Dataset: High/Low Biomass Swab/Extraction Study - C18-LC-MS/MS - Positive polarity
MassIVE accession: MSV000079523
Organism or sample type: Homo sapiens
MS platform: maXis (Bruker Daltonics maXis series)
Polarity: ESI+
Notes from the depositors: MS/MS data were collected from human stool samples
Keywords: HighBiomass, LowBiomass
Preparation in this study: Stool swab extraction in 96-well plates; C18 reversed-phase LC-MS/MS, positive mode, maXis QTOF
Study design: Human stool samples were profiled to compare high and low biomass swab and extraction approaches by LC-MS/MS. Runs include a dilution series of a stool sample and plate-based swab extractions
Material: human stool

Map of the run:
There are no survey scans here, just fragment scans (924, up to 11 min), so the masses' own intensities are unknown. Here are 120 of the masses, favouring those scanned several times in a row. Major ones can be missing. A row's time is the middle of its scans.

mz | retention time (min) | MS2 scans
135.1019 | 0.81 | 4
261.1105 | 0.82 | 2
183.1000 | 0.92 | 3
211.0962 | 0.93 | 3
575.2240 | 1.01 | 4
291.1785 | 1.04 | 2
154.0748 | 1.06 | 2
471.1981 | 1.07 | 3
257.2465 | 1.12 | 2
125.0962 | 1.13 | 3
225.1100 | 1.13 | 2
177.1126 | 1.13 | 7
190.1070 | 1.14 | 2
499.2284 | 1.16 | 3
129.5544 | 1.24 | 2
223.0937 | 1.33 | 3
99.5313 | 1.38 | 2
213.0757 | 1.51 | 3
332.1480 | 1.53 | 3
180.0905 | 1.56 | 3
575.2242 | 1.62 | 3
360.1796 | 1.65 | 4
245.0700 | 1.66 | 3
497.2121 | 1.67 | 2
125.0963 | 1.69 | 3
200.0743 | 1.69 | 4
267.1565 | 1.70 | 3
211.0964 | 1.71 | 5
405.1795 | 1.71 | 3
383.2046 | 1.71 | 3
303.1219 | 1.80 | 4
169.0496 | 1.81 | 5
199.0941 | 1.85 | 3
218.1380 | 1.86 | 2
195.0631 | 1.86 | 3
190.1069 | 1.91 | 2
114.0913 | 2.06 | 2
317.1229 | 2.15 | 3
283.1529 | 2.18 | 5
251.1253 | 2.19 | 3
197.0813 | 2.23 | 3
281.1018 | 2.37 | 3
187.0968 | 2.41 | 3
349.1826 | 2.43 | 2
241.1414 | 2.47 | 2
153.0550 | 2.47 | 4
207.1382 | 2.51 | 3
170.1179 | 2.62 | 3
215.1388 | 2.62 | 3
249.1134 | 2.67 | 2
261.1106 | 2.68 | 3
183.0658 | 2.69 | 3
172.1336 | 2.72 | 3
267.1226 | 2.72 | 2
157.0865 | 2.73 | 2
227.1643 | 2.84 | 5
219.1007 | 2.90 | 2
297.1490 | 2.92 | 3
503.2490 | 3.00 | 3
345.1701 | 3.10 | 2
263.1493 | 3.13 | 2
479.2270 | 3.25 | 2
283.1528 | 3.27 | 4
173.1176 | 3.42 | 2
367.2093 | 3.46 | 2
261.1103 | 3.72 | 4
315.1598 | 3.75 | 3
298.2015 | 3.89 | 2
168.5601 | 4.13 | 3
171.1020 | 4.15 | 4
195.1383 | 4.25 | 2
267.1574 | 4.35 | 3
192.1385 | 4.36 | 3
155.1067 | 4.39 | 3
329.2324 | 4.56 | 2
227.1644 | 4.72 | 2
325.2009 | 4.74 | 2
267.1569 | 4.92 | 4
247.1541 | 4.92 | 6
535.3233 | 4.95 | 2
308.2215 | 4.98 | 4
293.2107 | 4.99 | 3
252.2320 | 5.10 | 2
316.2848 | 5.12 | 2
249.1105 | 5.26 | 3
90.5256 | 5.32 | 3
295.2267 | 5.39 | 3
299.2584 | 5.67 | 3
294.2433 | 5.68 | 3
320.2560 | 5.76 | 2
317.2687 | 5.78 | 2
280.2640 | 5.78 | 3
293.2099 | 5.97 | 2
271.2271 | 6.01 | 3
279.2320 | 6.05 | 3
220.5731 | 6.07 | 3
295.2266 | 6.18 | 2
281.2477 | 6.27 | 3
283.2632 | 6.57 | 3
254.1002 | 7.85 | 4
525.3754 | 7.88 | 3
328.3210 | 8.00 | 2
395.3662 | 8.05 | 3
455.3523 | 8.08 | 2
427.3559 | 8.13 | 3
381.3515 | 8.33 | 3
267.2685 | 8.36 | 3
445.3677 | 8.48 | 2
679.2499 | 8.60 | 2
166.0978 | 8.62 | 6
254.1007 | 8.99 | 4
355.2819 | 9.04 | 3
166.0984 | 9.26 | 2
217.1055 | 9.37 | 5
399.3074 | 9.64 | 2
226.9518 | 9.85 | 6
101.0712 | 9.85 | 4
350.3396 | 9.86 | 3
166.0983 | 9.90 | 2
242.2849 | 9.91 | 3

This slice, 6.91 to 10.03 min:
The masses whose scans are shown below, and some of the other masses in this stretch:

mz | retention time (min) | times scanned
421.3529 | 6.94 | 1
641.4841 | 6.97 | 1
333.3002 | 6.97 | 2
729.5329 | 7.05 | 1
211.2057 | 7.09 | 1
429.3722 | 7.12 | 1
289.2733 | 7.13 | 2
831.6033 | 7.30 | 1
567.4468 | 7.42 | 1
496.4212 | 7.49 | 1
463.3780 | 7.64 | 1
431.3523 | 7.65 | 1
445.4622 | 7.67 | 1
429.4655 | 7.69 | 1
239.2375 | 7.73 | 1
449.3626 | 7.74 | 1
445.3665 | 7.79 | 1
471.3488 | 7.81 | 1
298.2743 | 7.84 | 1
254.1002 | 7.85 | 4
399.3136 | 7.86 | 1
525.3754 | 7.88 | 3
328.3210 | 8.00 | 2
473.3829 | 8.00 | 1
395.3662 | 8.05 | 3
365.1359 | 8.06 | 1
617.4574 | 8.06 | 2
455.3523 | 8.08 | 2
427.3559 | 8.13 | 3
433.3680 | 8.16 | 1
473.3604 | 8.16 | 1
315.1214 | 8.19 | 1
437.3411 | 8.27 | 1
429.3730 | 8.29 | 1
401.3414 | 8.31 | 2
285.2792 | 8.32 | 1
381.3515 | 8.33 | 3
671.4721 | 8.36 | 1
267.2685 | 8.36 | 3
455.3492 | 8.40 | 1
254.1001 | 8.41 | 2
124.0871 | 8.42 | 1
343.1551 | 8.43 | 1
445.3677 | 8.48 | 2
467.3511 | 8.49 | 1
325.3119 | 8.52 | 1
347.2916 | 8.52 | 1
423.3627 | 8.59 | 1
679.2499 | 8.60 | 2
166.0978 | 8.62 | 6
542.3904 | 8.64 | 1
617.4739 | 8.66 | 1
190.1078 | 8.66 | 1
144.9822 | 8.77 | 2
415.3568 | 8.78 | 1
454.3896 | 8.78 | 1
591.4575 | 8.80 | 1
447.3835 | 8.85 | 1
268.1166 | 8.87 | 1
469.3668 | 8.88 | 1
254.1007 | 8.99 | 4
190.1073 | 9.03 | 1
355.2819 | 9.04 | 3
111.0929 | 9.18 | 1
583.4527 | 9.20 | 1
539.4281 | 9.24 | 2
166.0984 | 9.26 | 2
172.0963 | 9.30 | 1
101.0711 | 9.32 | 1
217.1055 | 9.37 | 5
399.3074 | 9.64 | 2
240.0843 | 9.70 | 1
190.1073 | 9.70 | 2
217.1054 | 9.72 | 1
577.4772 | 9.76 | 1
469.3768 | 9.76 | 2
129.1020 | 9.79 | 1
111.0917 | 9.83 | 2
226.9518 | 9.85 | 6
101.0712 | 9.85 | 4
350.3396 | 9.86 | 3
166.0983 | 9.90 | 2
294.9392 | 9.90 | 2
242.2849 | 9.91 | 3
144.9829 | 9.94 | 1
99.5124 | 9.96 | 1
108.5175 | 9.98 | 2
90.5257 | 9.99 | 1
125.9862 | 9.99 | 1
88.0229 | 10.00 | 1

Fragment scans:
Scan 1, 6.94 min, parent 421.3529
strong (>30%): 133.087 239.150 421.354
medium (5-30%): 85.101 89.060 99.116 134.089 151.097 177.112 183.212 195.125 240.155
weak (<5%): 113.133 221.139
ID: Likely formula C23H48O6 ([M+H]+, ion C23H49O6+).
Fragment ions:
85.101: C6H13+
99.116: C7H15+
113.133: C8H17+
151.097: C6H15O4+
183.212: C13H27+
195.125: C8H19O5+
239.150: C10H23O6+
Chance of each structure for C23H48O6 [M+H]+:
0.46 2-[2-[2-[2-(2-tridecoxyethoxy)ethoxy]ethoxy]ethoxy]ethanol, CCCCCCCCCCCCCOCCOCCOCCOCCOCCO
0.04 CC(C)CC(C)CC(C)CC(C)COCCOCCOCCOCCOCCO
0.03 CC(C)CC(C)CCCC(C)CCOCCOCCOCCOCCOCCO
0.47 other

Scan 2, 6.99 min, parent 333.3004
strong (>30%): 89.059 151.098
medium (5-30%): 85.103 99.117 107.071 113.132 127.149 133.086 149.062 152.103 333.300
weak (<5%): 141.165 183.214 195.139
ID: Ion formula probably C19H41O4+. A better scan would help confirm this.

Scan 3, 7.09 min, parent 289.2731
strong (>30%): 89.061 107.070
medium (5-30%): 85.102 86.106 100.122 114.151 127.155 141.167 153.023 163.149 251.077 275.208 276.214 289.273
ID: Ion formula probably C17H37O3+. A better scan would help confirm this. Much of the strong signal is not assigned to this ion.

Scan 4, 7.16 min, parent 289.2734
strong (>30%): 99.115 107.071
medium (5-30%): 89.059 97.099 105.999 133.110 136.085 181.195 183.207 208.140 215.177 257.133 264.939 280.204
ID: Ion formula probably C17H37O3+. A better scan would help confirm this. Much of the strong signal is not assigned to this ion.

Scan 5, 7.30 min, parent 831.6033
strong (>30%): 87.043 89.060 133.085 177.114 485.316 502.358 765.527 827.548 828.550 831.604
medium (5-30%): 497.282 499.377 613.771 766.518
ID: Fragments with one fitting formula: 89.060 C4H9O2+, 87.043 C4H7O2+.

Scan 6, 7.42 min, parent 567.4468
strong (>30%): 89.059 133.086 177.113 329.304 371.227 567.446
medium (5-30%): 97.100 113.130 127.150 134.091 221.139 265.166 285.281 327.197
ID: Likely formula C30H62O9 ([M+H]+, ion C30H63O9+).
Fragment ions:
89.059: C4H9O2+
97.100: C7H13+
133.086: C6H13O3+
177.113: C8H17O4+
221.139: C10H21O5+
265.166: C12H25O6+
285.281: C18H37O2+
329.304: C20H41O3+
371.227: C16H35O9+
567.446: C30H63O9+ precursor
Chance of each structure for C30H62O9 [M+H]+:
0.49 CCCCCCCCCCCCCCOCCOCCOCCOCCOCCOCCOCCOCCO
0.51 other

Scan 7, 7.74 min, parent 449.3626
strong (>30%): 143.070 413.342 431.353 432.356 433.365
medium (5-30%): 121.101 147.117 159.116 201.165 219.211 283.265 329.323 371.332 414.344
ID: Ion formula probably C28H49O4+.
Fragment ions:
121.101: C9H13+
143.070: C7H11O3+
147.117: C11H15+
159.116: C12H15+
201.165: C15H21+
219.211: C16H27+
283.265: C18H35O2+
329.323: C24H41+
371.332: C26H43O+ loss of C2H6O3
413.342: C28H45O2+ loss of 2 H2O
431.353: C28H47O3+ loss of H2O

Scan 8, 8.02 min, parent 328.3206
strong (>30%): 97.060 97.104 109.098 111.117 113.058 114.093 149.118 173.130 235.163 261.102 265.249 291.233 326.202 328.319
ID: Ion formula probably C20H42NO2+. Much of the strong signal is not assigned to this ion.

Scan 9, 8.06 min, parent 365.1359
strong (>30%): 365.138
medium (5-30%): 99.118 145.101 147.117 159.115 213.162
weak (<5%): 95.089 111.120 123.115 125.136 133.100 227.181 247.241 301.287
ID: Ion formula probably C20H22NaO5+. This ion alone may not settle the call.

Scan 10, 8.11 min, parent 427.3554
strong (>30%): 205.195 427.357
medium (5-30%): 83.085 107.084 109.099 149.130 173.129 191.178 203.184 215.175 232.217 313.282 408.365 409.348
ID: Ion formula probably C29H47O2+.

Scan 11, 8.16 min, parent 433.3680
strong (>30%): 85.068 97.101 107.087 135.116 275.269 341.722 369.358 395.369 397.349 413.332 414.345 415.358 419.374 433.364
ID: Ion formula probably C28H49O3+. Much of the strong signal is not assigned to this ion.

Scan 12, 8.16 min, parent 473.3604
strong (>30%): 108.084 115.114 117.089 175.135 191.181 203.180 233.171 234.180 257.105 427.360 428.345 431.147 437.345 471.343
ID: Ion formula probably C30H49O4+. Much of the strong signal is not assigned to this ion.

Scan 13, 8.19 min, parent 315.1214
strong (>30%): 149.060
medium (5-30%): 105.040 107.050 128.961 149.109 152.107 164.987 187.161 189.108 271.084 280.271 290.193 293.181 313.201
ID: Ion formula probably C18H19O5+. A better scan would help confirm this. Much of the strong signal is not assigned to this ion.

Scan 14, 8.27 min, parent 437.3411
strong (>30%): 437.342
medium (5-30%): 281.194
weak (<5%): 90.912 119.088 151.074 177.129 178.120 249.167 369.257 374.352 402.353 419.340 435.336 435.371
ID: Ion formula probably C30H45O2+. A better scan would help confirm this.

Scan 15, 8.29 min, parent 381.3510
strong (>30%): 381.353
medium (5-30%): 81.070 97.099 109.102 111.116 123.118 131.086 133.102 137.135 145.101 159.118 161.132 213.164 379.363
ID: Ion formula probably C28H45+.
Fragment ions:
81.070: C6H9+
109.102: C8H13+
111.116: C8H15+
123.118: C9H15+
131.086: C10H11+
133.102: C10H13+
145.101: C11H13+
159.118: C12H15+
161.132: C12H17+
213.164: C16H21+
381.353: C28H45+ precursor

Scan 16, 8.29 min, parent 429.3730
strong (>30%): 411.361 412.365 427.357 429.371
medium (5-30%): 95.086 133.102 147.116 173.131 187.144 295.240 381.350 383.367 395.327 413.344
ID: Likely formula C29H48O2 ([M+H]+, ion C29H49O2+). A better scan would help confirm this.
Fragment ions:
95.086: C7H11+
133.102: C10H13+
147.116: C11H15+
173.131: C13H17+
381.350: C28H45+ loss of CH4O2
383.367: C28H47+ loss of CH2O2
411.361: C29H47O+ loss of H2O
413.344: C28H45O2+ loss of CH4
429.371: C29H49O2+ precursor

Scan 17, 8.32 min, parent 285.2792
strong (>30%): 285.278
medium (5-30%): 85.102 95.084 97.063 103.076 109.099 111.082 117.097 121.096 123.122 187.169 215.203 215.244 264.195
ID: The ion is C18H37O2+.

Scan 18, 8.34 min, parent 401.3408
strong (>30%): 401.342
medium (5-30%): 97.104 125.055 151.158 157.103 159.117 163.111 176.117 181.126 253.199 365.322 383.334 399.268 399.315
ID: Ion formula probably C27H45O2+.

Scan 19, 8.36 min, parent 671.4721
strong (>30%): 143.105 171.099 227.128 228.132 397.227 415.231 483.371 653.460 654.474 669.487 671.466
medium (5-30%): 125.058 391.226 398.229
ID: Neutral losses: H2O to 653.460.

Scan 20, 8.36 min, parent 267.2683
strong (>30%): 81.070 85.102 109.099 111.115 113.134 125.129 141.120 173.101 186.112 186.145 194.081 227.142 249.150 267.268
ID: Ion formula probably C18H35O+.

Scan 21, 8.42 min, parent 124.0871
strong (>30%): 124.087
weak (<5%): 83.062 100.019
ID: Ion formula probably C6H10N3+. A better scan would help confirm this.
Fragment ions:
83.062: C4H7N2+ loss of C2H3N
124.087: C6H10N3+ precursor

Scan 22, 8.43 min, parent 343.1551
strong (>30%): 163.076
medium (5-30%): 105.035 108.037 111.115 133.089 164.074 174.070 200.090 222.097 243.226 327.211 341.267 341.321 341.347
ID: Likely Di(propylene glycol) dibenzoate, CC(COCC(C)OC(=O)c1ccccc1)OC(=O)c1ccccc1 (C20H22O5, [M+H]+).
Fragment ions:
105.035: C7H5O+ benzoyl
163.076: C10H11O2+ (piece *CC(C)OC(=O)c1ccccc1)
Chance of each structure for C20H22O5 [M+H]+:
0.83 Di(propylene glycol) dibenzoate, CC(COCC(C)OC(=O)c1ccccc1)OC(=O)c1ccccc1
0.03 2-(2-benzoyloxypropoxy)propyl benzoate, CC(COC(=O)c1ccccc1)OCC(C)OC(=O)c1ccccc1
0.14 other

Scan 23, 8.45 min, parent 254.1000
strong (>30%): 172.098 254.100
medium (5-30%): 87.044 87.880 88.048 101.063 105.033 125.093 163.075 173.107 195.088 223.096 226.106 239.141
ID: Ion formula probably C10H17NNaO5+.
Fragment ions:
87.044: C4H7O2+
125.093: C6H14NaO+
163.075: C10H11O2+
172.098: C8H14NO3+ loss of C2H3NaO2
226.106: C9H17NNaO4+ loss of CO
254.100: C10H17NNaO5+ precursor
Chance of each structure for C10H17NO5 [M+Na]+:
0.38 2-[acetyl(2-acetyloxyethyl)amino]ethyl acetate, CC(=O)OCCN(CCOC(C)=O)C(C)=O
0.62 other

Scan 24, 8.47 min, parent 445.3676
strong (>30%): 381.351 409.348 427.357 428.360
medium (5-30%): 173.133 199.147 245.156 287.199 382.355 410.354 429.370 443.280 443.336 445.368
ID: The ion is C29H49O3+.
Fragment ions:
173.133: C13H17+
199.147: C15H19+
245.156: C16H21O2+
287.199: C19H27O2+
381.351: C28H45+ loss of CH2O2 + H2O
409.348: C29H45O+ loss of 2 H2O
427.357: C29H47O2+ loss of H2O
445.368: C29H49O3+ precursor

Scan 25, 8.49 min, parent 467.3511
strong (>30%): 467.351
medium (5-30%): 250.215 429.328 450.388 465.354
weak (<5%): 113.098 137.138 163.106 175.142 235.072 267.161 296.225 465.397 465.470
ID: The ion is C29H48NaO3+. This ion alone may not settle the call.

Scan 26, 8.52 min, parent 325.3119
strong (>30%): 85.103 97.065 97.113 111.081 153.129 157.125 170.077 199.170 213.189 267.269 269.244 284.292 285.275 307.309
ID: Ion formula probably C21H41O2+. A better scan would help confirm this. Much of the strong signal is not assigned to this ion.

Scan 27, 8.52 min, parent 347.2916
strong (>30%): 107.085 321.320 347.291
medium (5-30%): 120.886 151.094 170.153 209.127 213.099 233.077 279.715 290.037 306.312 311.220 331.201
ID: Ion formula probably C21H40NaO2+. This ion alone may not settle the call. Much of the strong signal is not assigned to this ion.

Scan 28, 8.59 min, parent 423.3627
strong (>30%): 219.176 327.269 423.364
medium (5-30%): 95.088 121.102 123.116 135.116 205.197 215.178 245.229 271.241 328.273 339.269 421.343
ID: Ion formula probably C30H47O+.
Fragment ions:
121.102: C9H13+
123.116: C9H15+
135.116: C10H15+
205.197: C15H25+
215.178: C16H23+
219.176: C15H23O+
271.241: C20H31+
327.269: C23H35O+ loss of C7H12
339.269: C24H35O+ loss of C6H12
423.364: C30H47O+ precursor

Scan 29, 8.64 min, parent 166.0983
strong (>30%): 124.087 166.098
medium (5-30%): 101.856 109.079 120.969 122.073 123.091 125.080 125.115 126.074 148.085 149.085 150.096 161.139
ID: The ion is C8H12N3O+. A better scan would help confirm this.

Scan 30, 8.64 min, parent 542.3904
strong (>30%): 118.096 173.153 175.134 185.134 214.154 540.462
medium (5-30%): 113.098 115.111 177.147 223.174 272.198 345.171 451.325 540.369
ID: Neutral losses: C3H9NO2 to 451.325.

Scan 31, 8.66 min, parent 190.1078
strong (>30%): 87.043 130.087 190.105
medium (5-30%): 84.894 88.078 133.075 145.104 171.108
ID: Neutral losses: C2H4O2 to 130.087. Fragments with one fitting formula: 87.043 C4H7O2+.

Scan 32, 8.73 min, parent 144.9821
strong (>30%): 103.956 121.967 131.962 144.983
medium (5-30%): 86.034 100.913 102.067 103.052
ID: Reads as inorganic or metal-containing ion.

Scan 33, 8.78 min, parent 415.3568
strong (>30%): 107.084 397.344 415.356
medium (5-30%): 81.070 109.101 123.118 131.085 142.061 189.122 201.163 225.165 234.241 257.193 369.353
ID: Ion formula probably C28H47O2+.

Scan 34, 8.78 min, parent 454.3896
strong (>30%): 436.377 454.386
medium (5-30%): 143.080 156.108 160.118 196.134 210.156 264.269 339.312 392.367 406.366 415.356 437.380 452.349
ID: Ion formula probably C27H52NO4+.
Fragment ions:
196.134: C11H18NO2+
264.269: C18H34N+
406.366: C26H48NO2+ loss of CH4O2
436.377: C27H50NO3+ loss of H2O
454.386: C27H52NO4+ precursor

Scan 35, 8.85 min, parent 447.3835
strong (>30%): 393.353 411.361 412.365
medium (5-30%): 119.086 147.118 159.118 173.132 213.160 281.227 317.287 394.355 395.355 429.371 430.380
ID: Likely formula C29H50O3 ([M+H]+, ion C29H51O3+). Class: Steroids and steroid derivatives.
Fragment ions:
119.086: C9H11+
147.118: C11H15+
159.118: C12H15+
173.132: C13H17+
317.287: C22H37O+
393.353: C29H45+ loss of 3 H2O
411.361: C29H47O+ loss of 2 H2O
429.371: C29H49O2+ loss of H2O

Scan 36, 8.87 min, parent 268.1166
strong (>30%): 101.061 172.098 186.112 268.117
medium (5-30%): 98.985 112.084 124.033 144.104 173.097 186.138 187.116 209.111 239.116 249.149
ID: Likely formula C11H19NO5 ([M+Na]+, ion C11H19NNaO5+). A better scan would help confirm this.
Fragment ions:
101.061: C5H9O2+
172.098: C8H14NO3+ loss of C3H5NaO2
268.117: C11H19NNaO5+ precursor
Chance of each structure for C11H19NO5 [M+Na]+:
0.08 CCC(=O)OCCN(CCOC(C)=O)C(C)=O (in silico)
0.07 2-[formyl(2-propanoyloxyethyl)amino]ethyl propanoate, CCC(=O)OCCN(C=O)CCOC(=O)CC
0.85 other

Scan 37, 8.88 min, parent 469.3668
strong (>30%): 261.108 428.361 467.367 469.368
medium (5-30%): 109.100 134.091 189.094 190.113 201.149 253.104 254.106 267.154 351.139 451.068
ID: Appears at about the same time as scan 35, and together they fit one molecule, C29H50O3, as [M+H]+ there and [M+Na]+ here. So this ion is probably C29H50NaO3+.

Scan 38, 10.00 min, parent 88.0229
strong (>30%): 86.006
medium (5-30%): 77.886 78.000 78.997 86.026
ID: Ion formula probably C3H6NS+.

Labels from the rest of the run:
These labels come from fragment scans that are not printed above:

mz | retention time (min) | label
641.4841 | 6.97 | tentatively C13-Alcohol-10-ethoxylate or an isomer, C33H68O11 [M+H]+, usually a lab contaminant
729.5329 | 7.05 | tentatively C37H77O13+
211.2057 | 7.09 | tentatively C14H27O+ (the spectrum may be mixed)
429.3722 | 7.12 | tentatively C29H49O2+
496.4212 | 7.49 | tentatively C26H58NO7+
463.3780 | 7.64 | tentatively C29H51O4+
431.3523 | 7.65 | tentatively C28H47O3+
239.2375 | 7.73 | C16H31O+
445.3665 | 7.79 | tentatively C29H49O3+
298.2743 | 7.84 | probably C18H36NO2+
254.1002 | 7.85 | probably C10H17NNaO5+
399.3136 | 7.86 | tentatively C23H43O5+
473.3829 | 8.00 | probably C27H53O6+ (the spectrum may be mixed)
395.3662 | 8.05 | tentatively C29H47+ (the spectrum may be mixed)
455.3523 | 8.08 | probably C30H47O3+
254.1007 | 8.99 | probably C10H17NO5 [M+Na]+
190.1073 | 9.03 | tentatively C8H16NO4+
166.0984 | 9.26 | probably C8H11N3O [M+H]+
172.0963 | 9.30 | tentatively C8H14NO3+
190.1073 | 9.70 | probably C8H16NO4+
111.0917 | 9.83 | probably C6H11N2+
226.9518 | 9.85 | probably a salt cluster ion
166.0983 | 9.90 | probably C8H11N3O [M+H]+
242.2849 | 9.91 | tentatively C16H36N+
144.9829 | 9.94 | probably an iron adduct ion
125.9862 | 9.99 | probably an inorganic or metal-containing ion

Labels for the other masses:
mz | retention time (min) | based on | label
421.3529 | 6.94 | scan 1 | probably C23H48O6 [M+H]+
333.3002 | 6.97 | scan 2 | tentatively C19H41O4+
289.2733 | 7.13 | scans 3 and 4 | tentatively C17H37O3+ (the spectrum may be mixed)
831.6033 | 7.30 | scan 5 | unlabelled
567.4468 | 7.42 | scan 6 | probably C30H62O9 [M+H]+
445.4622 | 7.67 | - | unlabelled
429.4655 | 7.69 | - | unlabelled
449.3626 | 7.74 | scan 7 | tentatively C28H49O4+
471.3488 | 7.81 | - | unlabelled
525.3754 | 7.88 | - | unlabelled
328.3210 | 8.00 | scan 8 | tentatively C20H42NO2+ (the spectrum may be mixed)
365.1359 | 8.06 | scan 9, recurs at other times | tentatively C20H22NaO5+ (perhaps background, or a peak's tail)
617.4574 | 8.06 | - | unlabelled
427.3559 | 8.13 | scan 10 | tentatively C29H47O2+
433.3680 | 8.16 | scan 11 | tentatively C28H49O3+ (the spectrum may be mixed)
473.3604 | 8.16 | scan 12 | tentatively C30H49O4+ (the spectrum may be mixed)
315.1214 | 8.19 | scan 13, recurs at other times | tentatively C18H19O5+ (the spectrum may be mixed) (perhaps background, or a peak's tail)
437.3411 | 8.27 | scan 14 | tentatively C30H45O2+
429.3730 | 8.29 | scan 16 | probably C29H48O2 [M+H]+
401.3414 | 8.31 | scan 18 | tentatively C27H45O2+
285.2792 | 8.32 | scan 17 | probably C18H37O2+
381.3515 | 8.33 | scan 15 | tentatively C28H45+
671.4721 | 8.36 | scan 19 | unlabelled
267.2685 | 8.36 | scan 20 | tentatively C18H35O+
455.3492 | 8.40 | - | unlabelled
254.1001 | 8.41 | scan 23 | tentatively C10H17NNaO5+
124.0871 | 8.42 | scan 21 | tentatively C6H10N3+
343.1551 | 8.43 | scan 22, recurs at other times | likely Di(propylene glycol) dibenzoate, C20H22O5 [M+H]+, usually a lab contaminant (perhaps background, or a peak's tail)
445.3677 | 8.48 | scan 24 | C29H49O3+
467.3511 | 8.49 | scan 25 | probably C29H48NaO3+
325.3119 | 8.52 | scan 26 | tentatively C21H41O2+ (the spectrum may be mixed)
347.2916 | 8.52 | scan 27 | tentatively C21H40NaO2+ (the spectrum may be mixed)
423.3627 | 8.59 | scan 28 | tentatively C30H47O+
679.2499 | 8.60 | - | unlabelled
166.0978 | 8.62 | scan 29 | probably C8H12N3O+
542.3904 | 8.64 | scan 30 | unlabelled
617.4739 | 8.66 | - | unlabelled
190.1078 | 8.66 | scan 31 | unlabelled
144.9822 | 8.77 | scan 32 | probably an inorganic or metal-containing ion
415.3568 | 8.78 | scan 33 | tentatively C28H47O2+
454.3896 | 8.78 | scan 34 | tentatively C27H52NO4+
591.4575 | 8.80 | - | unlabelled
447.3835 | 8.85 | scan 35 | probably C29H50O3 [M+H]+
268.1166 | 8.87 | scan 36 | probably C11H19NO5 [M+Na]+
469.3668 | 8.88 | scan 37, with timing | probably [M+Na]+ of the molecule that gives 447.3835 (C29H50O3)
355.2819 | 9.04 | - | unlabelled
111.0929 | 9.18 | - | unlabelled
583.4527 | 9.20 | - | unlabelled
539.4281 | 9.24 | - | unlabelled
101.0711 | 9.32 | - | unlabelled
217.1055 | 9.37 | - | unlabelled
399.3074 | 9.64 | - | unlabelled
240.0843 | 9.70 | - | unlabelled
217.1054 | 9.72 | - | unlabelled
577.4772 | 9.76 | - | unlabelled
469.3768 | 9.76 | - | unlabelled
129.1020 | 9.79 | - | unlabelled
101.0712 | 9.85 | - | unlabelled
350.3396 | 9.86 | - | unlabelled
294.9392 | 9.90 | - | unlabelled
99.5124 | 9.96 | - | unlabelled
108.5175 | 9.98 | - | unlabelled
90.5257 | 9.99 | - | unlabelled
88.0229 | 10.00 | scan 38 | tentatively C3H6NS+

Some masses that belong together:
- At 8.85 min, 2 masses probably come from one molecule, C29H50O3: 447.3835 [M+H]+ and 469.3668 [M+Na]+.